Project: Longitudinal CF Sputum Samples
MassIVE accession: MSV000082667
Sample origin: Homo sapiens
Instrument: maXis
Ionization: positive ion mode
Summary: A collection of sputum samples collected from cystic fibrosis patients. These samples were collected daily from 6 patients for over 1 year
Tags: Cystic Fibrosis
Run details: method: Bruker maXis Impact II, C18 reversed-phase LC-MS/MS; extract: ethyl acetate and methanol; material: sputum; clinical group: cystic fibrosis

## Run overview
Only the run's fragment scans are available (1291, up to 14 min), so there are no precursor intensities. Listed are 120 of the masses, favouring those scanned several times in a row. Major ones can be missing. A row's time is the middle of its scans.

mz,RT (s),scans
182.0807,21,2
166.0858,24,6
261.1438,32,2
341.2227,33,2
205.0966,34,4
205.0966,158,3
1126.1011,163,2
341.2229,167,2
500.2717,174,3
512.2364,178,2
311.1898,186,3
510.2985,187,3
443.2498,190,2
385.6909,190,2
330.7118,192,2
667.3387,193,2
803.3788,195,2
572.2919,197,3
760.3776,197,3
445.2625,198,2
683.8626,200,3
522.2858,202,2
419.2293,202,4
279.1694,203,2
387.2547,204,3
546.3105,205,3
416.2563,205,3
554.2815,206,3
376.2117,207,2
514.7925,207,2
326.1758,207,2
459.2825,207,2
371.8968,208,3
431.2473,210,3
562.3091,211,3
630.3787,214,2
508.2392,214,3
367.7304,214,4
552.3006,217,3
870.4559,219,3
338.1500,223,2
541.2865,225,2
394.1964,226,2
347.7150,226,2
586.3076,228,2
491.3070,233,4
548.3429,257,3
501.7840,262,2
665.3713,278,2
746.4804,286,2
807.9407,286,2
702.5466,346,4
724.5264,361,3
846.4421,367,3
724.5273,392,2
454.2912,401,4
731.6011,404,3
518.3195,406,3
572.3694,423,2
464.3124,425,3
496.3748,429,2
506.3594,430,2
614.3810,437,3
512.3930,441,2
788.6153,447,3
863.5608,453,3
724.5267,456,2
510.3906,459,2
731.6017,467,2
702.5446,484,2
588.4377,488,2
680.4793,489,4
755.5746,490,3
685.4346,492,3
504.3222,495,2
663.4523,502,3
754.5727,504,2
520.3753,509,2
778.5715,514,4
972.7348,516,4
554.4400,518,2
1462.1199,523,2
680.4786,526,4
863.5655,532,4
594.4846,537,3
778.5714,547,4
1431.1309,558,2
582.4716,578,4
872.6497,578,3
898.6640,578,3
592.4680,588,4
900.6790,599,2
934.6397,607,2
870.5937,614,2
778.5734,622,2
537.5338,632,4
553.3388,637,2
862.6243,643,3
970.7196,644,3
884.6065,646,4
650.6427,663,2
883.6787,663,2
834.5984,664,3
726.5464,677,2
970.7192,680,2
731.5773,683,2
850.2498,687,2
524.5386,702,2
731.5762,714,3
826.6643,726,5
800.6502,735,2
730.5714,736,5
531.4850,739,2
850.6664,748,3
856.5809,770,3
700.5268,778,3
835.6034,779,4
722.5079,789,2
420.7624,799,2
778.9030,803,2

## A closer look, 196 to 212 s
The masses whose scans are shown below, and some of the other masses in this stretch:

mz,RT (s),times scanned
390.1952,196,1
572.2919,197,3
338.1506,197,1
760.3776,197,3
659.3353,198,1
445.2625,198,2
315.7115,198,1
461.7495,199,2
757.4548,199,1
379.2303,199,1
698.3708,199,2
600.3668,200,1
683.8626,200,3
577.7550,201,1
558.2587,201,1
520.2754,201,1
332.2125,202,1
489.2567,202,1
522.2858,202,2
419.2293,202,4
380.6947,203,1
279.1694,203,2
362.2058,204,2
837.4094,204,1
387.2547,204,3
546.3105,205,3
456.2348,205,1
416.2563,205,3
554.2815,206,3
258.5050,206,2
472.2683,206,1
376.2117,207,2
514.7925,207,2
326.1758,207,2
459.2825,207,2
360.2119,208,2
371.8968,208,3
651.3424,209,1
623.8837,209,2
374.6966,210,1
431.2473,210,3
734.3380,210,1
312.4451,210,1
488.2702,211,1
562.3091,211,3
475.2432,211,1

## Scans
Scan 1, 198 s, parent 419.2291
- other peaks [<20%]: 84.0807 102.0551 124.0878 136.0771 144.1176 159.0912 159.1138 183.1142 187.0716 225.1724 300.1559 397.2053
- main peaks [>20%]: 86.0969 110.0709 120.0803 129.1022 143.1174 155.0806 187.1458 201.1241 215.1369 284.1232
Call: Fragments with one fitting formula: 159.0912 C10H11N2+, 143.1174 C7H15N2O+, 129.1022 C6H13N2O+, 120.0803 C8H10N+, 110.0709 C5H8N3+, 102.0551 C4H8NO2+, 84.0807 C5H10N+. Commonly read as 120.0803 (phenylalanine immonium), 110.0709 (histidine immonium), 84.0807 (lysine or pipecolate immonium), though other structures fit. No formula scored well. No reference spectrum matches.

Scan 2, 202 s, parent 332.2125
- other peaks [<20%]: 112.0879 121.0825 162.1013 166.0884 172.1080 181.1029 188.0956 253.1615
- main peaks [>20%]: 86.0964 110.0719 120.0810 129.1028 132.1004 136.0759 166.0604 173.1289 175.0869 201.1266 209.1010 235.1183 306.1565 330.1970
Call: Fragments with one fitting formula: 172.1080 C7H14N3O2+, 120.0810 C8H10N+, 86.0964 C5H12N+. Commonly read as 120.0810 (phenylalanine immonium), 86.0964 (leucine or isoleucine immonium), though other structures fit. No formula scored well. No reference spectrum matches.

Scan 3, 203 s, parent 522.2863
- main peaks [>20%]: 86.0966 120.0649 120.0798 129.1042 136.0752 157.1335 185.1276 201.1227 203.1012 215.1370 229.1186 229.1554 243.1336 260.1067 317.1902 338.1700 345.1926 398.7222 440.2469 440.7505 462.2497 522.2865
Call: Fragments with one fitting formula: 157.1335 C8H17N2O+, 136.0752 C8H10NO+, 120.0649 C4H10NO3+, 86.0966 C5H12N+. Commonly read as 136.0752 (tyrosine immonium), 86.0966 (leucine or isoleucine immonium), though other structures fit. No formula scored well. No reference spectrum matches.

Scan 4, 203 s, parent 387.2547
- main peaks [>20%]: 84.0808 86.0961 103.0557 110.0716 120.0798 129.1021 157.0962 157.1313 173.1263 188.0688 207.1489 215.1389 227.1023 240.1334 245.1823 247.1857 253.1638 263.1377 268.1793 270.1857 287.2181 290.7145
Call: Fragments with one fitting formula: 129.1021 C6H13N2O+, 86.0961 C5H12N+, 84.0808 C5H10N+. Commonly read as 86.0961 (leucine or isoleucine immonium), 84.0808 (lysine or pipecolate immonium), though other structures fit. No formula scored well. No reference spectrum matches.

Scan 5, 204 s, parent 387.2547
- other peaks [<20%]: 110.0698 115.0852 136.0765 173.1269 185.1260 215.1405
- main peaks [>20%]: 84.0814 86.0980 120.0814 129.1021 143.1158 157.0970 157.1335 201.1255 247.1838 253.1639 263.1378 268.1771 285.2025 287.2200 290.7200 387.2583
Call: Fragments with one fitting formula: 157.1335 C8H17N2O+, 157.0970 C7H13N2O2+, 129.1021 C6H13N2O+. No formula scored well. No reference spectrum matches.

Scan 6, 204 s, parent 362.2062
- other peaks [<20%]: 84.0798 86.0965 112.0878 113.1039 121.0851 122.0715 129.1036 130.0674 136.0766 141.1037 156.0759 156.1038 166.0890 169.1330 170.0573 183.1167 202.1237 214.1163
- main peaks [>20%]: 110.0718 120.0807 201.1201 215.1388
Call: Likely formula C19H27N3O4 ([M+H]+, ion C19H28N3O4+). Confidence 0.76.
Peaks: 84.0798 C5H10N+ | 86.0965 C5H12N+ | 110.0718 C5H8N3+ | 120.0807 C8H10N+ | 122.0715 C6H8N3+ | 156.0759 C6H10N3O2+ | 169.1330 C9H17N2O+ loss of C10H11NO3 | 183.1167 C14H15+ loss of C5H13N3O4 | 215.1388 C10H19N2O3+ loss of C9H9NO

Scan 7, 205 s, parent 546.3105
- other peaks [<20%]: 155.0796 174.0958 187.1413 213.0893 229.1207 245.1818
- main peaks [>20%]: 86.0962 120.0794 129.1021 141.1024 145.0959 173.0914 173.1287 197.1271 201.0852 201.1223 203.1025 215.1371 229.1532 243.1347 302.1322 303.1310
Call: Fragments with one fitting formula: 173.1287 C8H17N2O2+, 173.0914 C7H13N2O3+, 141.1024 C7H13N2O+, 129.1021 C6H13N2O+, 86.0962 C5H12N+. Commonly read as 86.0962 (leucine or isoleucine immonium), though other structures fit. No formula scored well. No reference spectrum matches.

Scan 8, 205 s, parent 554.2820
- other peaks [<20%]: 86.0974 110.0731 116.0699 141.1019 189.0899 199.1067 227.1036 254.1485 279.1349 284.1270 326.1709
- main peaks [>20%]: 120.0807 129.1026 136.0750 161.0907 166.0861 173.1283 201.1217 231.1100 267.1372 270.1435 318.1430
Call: Likely formula C25H39N5O9 ([M+H]+, ion C25H40N5O9+). Confidence 0.77.
Peaks: 116.0699 C5H10NO2+ | 120.0807 C8H10N+ | 129.1026 C6H13N2O+ | 136.0750 C8H10NO+ | 141.1019 C7H13N2O+ | 166.0861 C9H12NO2+ | 173.1283 C8H17N2O2+ | 189.0899 C12H13O2+ | 199.1067 C9H15N2O3+ | 254.1485 C12H20N3O3+ | 267.1372 C18H19O2+ | 270.1435 C12H20N3O4+ | 284.1270 C17H18NO3+ | 318.1430 C16H20N3O4+ | 326.1709 C15H24N3O5+

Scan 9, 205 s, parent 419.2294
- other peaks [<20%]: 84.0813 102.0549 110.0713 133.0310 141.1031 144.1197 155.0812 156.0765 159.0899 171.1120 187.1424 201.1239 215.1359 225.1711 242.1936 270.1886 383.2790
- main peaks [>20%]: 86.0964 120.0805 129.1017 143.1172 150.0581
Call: Fragments with one fitting formula: 156.0765 C6H10N3O2+, 155.0812 C7H11N2O2+, 143.1172 C7H15N2O+, 129.1017 C6H13N2O+, 120.0805 C8H10N+, 110.0713 C5H8N3+, 102.0549 C4H8NO2+, 86.0964 C5H12N+. Commonly read as 120.0805 (phenylalanine immonium), 110.0713 (histidine immonium), 86.0964 (leucine or isoleucine immonium), though other structures fit. No formula scored well. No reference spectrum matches.

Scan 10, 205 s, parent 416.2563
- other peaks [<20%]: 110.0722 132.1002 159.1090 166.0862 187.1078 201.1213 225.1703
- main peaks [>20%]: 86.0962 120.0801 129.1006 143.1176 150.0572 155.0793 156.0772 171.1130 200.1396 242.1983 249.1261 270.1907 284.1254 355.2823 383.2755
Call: Fragments with one fitting formula: 171.1130 C8H15N2O2+, 166.0862 C9H12NO2+, 143.1176 C7H15N2O+, 120.0801 C8H10N+, 86.0962 C5H12N+. Commonly read as 120.0801 (phenylalanine immonium), 86.0962 (leucine or isoleucine immonium), though other structures fit. No formula scored well. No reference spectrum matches.

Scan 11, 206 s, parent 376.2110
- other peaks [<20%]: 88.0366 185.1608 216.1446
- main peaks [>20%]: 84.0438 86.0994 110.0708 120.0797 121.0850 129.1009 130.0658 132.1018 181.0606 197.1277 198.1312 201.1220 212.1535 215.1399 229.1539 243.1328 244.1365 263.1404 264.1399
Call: Fragments with one fitting formula: 132.1018 C6H14NO2+, 110.0708 C5H8N3+, 84.0438 C4H6NO+. Commonly read as 110.0708 (histidine immonium), 84.0438 (glutamate or glutamine fragment), though other structures fit. No formula scored well. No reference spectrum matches.

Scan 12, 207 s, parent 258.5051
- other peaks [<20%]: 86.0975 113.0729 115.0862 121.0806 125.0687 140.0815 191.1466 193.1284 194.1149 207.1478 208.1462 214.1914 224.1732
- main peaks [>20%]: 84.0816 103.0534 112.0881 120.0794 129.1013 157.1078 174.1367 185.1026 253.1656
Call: No formula scored well. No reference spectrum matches.

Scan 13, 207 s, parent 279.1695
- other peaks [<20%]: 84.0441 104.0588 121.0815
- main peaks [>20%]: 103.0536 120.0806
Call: [M+H]+ of C15H22N2O3; a weak lead is 2-[[(2S)-2-amino-3-phenylpropanoyl]amino]hexanoic acid, CCCCC(NC(=O)C(N)Cc1ccccc1)C(=O)O or something close to it. Confidence 0.52. Class: Carboxylic acids and derivatives.
Peaks: 84.0441 C4H6NO+ loss of C11H17NO2 | 103.0536 C8H7+ loss of C7H16N2O3 | 120.0806 C8H10N+ loss of C7H13NO3

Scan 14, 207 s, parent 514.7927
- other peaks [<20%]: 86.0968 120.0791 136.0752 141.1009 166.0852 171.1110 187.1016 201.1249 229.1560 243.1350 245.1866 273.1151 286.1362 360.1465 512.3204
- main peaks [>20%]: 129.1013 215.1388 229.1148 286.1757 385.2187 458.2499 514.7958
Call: Fragments with one fitting formula: 136.0752 C8H10NO+, 86.0968 C5H12N+. Commonly read as 136.0752 (tyrosine immonium), 86.0968 (leucine or isoleucine immonium), though other structures fit. No formula scored well. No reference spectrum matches.

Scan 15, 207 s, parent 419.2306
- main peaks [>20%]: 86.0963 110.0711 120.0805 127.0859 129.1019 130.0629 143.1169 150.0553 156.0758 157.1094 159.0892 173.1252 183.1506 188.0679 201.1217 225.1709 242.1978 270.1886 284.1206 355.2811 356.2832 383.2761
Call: Fragments with one fitting formula: 129.1019 C6H13N2O+, 127.0859 C6H11N2O+, 120.0805 C8H10N+, 110.0711 C5H8N3+, 86.0963 C5H12N+. Commonly read as 120.0805 (phenylalanine immonium), 110.0711 (histidine immonium), 86.0963 (leucine or isoleucine immonium), though other structures fit. No formula scored well. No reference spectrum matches.

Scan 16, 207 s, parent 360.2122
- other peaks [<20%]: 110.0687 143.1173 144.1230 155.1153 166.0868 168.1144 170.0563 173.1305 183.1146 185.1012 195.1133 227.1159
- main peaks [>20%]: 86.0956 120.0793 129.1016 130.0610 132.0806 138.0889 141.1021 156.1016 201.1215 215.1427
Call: Tentative composition C16H30N3O6+. This scan alone may not settle the call.

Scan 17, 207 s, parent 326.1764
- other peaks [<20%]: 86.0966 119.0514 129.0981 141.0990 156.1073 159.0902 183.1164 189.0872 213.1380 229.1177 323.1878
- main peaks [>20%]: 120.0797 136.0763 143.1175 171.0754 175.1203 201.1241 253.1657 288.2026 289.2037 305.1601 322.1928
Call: Fragments with one fitting formula: 86.0966 C5H12N+. Commonly read as 86.0966 (leucine or isoleucine immonium), though other structures fit. No formula scored well. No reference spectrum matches.

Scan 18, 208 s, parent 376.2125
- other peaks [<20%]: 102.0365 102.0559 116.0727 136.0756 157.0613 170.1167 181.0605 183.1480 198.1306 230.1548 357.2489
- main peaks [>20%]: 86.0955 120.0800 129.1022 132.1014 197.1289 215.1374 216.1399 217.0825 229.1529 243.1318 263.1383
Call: Fragments with one fitting formula: 136.0756 C8H10NO+, 132.1014 C6H14NO2+, 129.1022 C6H13N2O+, 120.0800 C8H10N+. Commonly read as 120.0800 (phenylalanine immonium), though other structures fit. No formula scored well. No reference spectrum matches.

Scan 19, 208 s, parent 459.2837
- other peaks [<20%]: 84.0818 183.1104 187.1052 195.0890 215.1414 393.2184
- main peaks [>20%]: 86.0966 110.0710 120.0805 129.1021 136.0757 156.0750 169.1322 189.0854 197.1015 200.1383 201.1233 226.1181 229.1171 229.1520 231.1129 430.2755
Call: Fragments with one fitting formula: 136.0757 C8H10NO+, 129.1021 C6H13N2O+, 120.0805 C8H10N+, 110.0710 C5H8N3+, 86.0966 C5H12N+. Commonly read as 136.0757 (tyrosine immonium), 120.0805 (phenylalanine immonium), 110.0710 (histidine immonium), though other structures fit. No formula scored well. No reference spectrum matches.

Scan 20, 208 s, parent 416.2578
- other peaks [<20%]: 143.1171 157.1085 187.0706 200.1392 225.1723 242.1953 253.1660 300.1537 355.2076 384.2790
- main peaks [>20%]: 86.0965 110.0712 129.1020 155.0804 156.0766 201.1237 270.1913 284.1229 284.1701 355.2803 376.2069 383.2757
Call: Fragments with one fitting formula: 156.0766 C6H10N3O2+, 129.1020 C6H13N2O+, 110.0712 C5H8N3+, 86.0965 C5H12N+. Commonly read as 110.0712 (histidine immonium), 86.0965 (leucine or isoleucine immonium), though other structures fit. No formula scored well. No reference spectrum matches.

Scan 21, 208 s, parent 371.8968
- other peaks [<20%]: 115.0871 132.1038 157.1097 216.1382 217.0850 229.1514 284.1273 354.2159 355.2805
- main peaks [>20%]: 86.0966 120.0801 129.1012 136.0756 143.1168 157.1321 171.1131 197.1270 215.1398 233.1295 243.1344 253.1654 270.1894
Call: Fragments with one fitting formula: 136.0756 C8H10NO+, 120.0801 C8H10N+, 86.0966 C5H12N+. Commonly read as 136.0756 (tyrosine immonium), 120.0801 (phenylalanine immonium), 86.0966 (leucine or isoleucine immonium), though other structures fit. No formula scored well. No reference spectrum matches.

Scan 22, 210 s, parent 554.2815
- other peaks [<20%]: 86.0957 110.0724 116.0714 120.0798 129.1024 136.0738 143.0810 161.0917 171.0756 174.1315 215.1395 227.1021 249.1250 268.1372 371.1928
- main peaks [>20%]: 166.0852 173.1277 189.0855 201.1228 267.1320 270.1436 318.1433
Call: Likely formula C25H39N5O9 ([M+H]+, ion C25H40N5O9+). Confidence 0.80.
Peaks: 86.0957 C5H12N+ | 120.0798 C8H10N+ | 129.1024 C6H13N2O+ | 143.0810 C6H11N2O2+ | 161.0917 C6H13N2O3+ | 166.0852 C9H12NO2+ | 171.0756 C7H11N2O3+ | 173.1277 C8H17N2O2+ | 201.1228 C9H17N2O3+ | 215.1395 C10H19N2O3+ | 227.1021 C10H15N2O4+ | 267.1320 C11H17N5O3+• | 270.1436 C12H20N3O4+ | 318.1433 C16H20N3O4+

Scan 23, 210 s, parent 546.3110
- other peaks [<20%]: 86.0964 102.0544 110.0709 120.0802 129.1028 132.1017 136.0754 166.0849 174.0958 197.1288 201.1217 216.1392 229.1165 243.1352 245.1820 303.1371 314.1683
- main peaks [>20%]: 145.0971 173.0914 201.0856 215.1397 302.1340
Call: Tentative composition C24H44N5O9+. Confidence 0.65.
Peaks: 86.0964 C5H12N+ | 102.0544 C4H8NO2+ | 110.0709 C5H8N3+ | 120.0802 C8H10N+ | 129.1028 C6H13N2O+ | 132.1017 C6H14NO2+ | 136.0754 C8H10NO+ | 145.0971 C6H13N2O2+ | 173.0914 C7H13N2O3+ | 197.1288 C10H17N2O2+ | 302.1340 C12H20N3O6+

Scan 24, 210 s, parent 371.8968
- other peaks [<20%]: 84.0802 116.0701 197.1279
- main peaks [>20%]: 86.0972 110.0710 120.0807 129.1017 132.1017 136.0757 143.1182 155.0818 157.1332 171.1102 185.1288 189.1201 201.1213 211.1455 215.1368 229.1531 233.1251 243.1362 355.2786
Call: Fragments with one fitting formula: 157.1332 C8H17N2O+, 136.0757 C8H10NO+, 132.1017 C6H14NO2+, 129.1017 C6H13N2O+, 120.0807 C8H10N+, 116.0701 C5H10NO2+, 110.0710 C5H8N3+, 84.0802 C5H10N+. Commonly read as 136.0757 (tyrosine immonium), 120.0807 (phenylalanine immonium), 110.0710 (histidine immonium), though other structures fit. No formula scored well. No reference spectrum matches.

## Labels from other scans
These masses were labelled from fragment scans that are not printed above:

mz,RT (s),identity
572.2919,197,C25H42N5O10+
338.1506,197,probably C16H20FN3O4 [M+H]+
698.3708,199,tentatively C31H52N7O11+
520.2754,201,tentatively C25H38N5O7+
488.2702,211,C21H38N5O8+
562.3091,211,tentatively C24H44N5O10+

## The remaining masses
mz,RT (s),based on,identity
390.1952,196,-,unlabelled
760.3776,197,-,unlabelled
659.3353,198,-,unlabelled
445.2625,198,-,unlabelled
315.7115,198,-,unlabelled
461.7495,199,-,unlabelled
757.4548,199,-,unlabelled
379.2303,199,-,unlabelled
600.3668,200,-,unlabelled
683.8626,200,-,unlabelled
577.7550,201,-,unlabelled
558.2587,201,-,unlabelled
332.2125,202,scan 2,unlabelled
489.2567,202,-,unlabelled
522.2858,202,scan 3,unlabelled
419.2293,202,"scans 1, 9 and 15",unlabelled
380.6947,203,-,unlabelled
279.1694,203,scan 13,"tentatively 2-[[(2S)-2-amino-3-phenylpropanoyl]amino]hexanoic acid or an isomer, C15H22N2O3 [M+H]+"
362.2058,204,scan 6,probably C19H27N3O4 [M+H]+
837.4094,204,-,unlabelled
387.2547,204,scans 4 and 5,unlabelled
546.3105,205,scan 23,tentatively C24H44N5O9+
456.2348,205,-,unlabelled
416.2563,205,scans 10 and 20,unlabelled
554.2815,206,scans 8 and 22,probably C25H39N5O9 [M+H]+
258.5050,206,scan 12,unlabelled
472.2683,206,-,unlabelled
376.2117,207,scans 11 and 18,unlabelled
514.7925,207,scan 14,unlabelled
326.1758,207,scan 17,unlabelled
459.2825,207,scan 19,unlabelled
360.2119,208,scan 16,tentatively C16H30N3O6+
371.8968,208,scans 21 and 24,unlabelled
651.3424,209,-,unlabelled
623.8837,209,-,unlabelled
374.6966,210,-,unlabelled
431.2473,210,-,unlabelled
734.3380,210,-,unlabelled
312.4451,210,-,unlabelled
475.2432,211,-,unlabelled